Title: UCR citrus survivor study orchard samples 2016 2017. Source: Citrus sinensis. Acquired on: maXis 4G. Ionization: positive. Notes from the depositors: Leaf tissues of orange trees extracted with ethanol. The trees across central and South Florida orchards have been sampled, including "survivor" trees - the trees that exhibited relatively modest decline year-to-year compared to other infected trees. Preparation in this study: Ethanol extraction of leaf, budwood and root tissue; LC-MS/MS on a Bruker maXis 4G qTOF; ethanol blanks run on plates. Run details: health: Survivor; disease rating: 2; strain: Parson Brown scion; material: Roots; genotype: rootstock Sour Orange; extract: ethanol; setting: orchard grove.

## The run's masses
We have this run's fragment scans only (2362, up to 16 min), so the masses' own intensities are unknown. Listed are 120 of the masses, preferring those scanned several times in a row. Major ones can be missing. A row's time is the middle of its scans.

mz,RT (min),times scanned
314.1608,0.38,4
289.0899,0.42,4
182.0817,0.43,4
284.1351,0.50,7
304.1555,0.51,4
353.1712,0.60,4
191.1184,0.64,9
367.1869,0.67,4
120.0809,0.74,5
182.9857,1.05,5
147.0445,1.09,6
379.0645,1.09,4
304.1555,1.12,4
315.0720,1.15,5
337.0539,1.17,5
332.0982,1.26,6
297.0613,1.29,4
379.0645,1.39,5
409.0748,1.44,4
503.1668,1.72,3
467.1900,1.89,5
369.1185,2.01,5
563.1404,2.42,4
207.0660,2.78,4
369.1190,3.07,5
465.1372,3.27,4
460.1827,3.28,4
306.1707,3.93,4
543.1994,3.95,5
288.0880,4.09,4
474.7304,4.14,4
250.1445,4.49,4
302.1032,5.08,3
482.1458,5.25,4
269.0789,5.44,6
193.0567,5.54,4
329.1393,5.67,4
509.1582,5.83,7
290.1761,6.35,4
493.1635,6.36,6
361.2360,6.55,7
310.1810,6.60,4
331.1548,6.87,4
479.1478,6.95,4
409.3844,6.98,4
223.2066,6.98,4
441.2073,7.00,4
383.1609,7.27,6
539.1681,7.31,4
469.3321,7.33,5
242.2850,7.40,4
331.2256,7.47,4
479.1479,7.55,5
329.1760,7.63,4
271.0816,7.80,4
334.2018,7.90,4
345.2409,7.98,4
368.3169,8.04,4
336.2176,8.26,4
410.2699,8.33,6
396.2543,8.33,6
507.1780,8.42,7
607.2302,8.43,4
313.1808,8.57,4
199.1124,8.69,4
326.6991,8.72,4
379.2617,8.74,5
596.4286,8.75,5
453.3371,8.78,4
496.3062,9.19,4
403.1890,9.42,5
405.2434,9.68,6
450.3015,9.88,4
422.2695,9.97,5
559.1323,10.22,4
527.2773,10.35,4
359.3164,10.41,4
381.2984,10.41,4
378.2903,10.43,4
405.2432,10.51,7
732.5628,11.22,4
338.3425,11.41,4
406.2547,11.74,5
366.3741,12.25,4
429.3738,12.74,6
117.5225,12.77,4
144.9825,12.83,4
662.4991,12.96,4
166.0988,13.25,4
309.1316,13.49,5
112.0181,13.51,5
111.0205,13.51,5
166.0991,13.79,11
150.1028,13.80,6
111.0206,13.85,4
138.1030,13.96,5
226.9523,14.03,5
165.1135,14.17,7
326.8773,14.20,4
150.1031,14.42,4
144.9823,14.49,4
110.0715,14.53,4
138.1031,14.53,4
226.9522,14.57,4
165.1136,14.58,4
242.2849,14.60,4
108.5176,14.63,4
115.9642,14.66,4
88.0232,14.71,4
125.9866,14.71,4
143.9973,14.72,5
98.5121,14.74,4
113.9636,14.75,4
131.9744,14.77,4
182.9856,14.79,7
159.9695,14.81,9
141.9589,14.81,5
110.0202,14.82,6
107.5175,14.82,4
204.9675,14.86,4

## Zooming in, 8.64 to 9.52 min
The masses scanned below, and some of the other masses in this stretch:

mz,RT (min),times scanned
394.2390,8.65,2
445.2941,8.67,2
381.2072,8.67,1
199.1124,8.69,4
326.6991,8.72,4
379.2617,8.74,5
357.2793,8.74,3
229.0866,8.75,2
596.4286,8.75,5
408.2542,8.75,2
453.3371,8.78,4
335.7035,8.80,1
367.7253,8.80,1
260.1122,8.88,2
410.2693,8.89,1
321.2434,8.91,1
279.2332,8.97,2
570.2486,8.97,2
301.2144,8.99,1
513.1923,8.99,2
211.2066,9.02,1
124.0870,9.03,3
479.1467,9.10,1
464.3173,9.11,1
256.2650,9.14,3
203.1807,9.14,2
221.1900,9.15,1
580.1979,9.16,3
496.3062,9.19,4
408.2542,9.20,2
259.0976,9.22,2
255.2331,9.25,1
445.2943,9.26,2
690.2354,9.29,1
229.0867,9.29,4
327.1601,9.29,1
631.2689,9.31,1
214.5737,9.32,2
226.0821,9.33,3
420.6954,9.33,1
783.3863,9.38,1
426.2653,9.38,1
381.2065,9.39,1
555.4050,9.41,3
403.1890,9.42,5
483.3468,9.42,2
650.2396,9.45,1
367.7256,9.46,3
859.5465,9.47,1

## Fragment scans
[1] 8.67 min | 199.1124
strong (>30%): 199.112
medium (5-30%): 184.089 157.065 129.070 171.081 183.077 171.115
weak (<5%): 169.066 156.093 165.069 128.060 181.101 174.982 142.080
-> The ion is C14H15O+. This scan alone may not settle the call.
Peak formulas, by exact mass:
129.070 C10H9+ (C4H6O lost)
156.093 C12H12+•
157.065 C11H9O+ (C3H6 lost)
169.066 C12H9O+ (C2H6 lost)
171.081 C12H11O+ (C2H4 lost)
181.101 C14H13+ (H2O lost)
184.089 C13H12O+•
199.112 C14H15O+ (precursor)

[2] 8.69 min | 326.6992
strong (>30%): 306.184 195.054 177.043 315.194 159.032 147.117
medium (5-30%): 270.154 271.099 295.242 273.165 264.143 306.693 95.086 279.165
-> Mass differences fit HF to 306.693. Fragments with one fitting formula: 95.086 C7H11+.

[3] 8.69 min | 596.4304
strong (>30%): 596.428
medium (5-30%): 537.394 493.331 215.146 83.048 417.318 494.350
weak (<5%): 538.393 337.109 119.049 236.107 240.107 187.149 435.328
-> No annotation.

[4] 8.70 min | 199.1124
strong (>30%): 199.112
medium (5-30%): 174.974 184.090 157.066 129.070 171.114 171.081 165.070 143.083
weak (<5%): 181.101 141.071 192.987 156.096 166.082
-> The ion is C14H15O+. This scan alone may not settle the call.

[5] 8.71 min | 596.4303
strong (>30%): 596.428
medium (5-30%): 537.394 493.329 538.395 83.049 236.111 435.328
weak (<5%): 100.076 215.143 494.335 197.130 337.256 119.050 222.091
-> Fragments with one fitting formula: 100.076 C5H10NO+.

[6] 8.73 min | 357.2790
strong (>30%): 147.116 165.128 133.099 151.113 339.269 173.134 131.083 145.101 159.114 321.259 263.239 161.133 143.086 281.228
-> Ion formula probably C24H37O2+. This scan alone may not settle the call.

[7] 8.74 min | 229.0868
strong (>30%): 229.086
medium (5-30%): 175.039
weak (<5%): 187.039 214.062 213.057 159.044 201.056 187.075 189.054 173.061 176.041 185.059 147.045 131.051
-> C14H13O3+; most likely C14H12O3 as [M+H]+. No structure assigned. Class: Coumarins and derivatives. This scan alone may not settle the call.
Peak formulas, by exact mass:
147.045 C9H7O2+ (C5H6O lost)
159.044 C10H7O2+ (C4H6O lost)
175.039 C10H7O3+ (C4H6 lost)
185.059 C12H9O2+ (C2H4O lost)
187.039 C11H7O3+ (C3H6 lost)
187.075 C12H11O2+ (C2H2O lost)
214.062 C13H10O3+•
229.086 C14H13O3+ (precursor)
Ranked candidates for C14H12O3 [M+H]+:
Seselin, CC1(C)C=Cc2c(ccc3ccc(=O)oc23)O1 (0.08)
angenomalin, C=C(C)C1Cc2c(ccc3ccc(=O)oc23)O1 (0.07)
none of these (0.85)

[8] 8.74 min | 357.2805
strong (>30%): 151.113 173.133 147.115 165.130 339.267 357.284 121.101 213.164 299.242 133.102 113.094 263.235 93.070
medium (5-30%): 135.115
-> Fragments with one fitting formula: 173.133 C13H17+, 133.102 C10H13+, 93.070 C7H9+.

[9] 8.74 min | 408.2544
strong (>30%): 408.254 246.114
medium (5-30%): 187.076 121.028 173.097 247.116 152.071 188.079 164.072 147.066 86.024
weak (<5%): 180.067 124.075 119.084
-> Candidate ion formulas, none certain: C26H34NO3+, score 0.67. The first would be C26H33NO3 as [M+H]+. Assuming C26H34NO3+: assigned ions: 246.114 C14H16NO3+, 187.076 C12H11O2+, 173.097 C12H13O+, 164.072 C9H10NO2+, 152.071 C8H10NO2+, 124.075 C7H10NO+, 121.028 C7H5O2+, 86.024 C3H4NO2+.

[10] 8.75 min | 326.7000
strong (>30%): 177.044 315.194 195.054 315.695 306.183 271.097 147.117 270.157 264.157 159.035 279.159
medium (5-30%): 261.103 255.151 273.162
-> Unknown.

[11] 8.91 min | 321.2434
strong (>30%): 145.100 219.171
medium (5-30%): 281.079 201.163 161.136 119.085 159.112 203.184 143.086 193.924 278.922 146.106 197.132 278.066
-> C20H33O3+; most likely C20H32O3 as [M+H]+. No structure assigned. Some main peaks are unassigned, so the spectrum may be mixed.

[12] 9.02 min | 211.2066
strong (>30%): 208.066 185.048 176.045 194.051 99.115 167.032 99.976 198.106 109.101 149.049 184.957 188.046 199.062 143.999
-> Ion formula probably C14H27O+. Another ion of the same compound would help confirm this. Some main peaks are unassigned, so the spectrum may be mixed.

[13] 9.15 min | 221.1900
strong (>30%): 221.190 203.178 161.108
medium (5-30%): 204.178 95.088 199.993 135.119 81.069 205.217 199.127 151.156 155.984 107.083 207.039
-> No confident match or formula.

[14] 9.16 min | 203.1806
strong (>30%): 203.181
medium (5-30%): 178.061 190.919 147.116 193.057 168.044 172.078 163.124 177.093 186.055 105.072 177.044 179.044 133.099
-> No confident match or formula.

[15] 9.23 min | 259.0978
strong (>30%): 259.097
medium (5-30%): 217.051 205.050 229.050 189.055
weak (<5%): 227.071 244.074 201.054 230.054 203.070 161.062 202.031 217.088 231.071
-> C15H15O4+; most likely C15H14O4 as [M+H]+. No structure assigned. This scan alone may not settle the call.
Peak formulas, by exact mass:
189.055 C11H9O3+ (C4H6O lost)
203.070 C12H11O3+ (C3H4O lost)
205.050 C11H9O4+ (C4H6 lost)
217.051 C12H9O4+ (C3H6 lost)
227.071 C14H11O3+ (CH4O lost)
229.050 C13H9O4+ (C2H6 lost)
244.074 C14H12O4+•
259.097 C15H15O4+ (precursor)

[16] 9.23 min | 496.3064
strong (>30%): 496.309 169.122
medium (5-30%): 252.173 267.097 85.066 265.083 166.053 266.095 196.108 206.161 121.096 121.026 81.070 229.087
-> Fragments with one fitting formula: 81.070 C6H9+.

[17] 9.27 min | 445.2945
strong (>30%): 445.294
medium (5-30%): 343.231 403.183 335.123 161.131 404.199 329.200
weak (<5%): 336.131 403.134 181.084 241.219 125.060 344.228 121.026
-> Ion formula probably C25H42NaO5+. This scan alone may not settle the call.

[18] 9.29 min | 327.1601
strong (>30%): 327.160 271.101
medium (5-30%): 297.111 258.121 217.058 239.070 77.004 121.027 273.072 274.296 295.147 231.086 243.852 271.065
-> The ion is C20H23O4+. This scan alone may not settle the call.

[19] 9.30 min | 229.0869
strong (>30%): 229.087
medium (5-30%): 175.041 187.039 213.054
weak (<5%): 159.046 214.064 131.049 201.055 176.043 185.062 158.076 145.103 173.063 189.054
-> The ion is C14H13O3+. This scan alone may not settle the call.

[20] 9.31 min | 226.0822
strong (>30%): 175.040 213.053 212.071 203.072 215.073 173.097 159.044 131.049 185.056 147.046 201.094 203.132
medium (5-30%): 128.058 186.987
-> Fragments with one fitting formula: 131.049 C9H7O+.

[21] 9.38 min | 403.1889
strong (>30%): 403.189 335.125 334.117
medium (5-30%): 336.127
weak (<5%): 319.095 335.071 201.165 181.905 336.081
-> Ion formula probably C24H28NaO4+. Another ion of the same compound would help confirm this.

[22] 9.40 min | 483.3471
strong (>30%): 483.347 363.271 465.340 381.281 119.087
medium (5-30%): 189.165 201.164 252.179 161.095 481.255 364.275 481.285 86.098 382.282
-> Not annotated.

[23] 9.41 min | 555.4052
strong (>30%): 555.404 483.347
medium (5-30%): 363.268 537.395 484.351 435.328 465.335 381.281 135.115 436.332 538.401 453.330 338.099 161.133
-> Ion formula probably C35H55O5+. This scan alone may not settle the call.

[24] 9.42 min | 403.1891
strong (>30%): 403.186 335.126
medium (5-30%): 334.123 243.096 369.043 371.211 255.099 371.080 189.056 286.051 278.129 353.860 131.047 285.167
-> Mass differences fit C5H8 to 335.126.

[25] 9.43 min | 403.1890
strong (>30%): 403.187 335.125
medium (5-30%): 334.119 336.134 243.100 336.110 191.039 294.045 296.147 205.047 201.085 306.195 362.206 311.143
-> Ion formula probably C24H28NaO4+. This scan alone may not settle the call.

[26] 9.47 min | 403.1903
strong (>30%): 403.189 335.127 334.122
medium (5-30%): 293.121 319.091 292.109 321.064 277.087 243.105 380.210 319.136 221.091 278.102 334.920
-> Ion formula probably C24H28NaO4+. This scan alone may not settle the call.
Peak formulas, by exact mass:
277.087 C18H13O3+
335.127 C19H20NaO4+ (C5H8 lost)
403.189 C24H28NaO4+ (precursor)

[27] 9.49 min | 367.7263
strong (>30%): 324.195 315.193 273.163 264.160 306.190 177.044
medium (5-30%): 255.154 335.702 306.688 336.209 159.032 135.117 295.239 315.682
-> Fragments with one fitting formula: 135.117 C10H15+.

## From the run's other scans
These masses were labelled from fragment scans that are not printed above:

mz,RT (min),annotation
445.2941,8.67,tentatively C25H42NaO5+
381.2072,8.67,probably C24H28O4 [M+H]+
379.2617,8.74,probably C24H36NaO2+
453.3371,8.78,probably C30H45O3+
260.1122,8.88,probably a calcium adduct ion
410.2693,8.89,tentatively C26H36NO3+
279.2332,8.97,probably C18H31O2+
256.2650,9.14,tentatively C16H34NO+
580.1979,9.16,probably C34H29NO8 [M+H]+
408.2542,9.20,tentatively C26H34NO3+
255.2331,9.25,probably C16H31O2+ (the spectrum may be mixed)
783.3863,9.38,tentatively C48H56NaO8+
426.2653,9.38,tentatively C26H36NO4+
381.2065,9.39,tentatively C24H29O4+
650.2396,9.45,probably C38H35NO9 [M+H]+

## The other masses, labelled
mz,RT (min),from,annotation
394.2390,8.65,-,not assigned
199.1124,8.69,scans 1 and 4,probably C14H15O+
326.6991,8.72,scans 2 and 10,not assigned
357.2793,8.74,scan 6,tentatively C24H37O2+
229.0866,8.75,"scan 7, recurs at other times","probably C14H12O3 [M+H]+ (perhaps background, or a peak's tail)"
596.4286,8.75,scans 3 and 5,not assigned
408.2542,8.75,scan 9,not assigned
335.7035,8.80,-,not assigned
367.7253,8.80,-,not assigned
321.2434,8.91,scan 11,probably C20H32O3 [M+H]+ (the spectrum may be mixed)
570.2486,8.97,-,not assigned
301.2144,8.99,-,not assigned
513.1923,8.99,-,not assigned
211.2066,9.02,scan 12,tentatively C14H27O+ (the spectrum may be mixed)
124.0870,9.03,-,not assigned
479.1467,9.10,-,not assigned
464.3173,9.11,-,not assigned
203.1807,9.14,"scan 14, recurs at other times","not assigned (perhaps background, or a peak's tail)"
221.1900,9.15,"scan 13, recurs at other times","not assigned (perhaps background, or a peak's tail)"
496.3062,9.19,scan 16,not assigned
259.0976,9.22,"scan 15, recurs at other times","probably C15H14O4 [M+H]+ (perhaps background, or a peak's tail)"
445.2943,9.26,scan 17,tentatively C25H42NaO5+
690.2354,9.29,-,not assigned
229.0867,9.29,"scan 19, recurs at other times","probably C14H13O3+ (perhaps background, or a peak's tail)"
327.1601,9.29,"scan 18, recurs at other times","probably C20H23O4+ (perhaps background, or a peak's tail)"
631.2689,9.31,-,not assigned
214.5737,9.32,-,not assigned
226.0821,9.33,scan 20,not assigned
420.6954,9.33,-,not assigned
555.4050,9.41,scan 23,tentatively C35H55O5+
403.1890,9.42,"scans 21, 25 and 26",tentatively C24H28NaO4+
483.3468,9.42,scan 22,not assigned
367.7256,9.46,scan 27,not assigned
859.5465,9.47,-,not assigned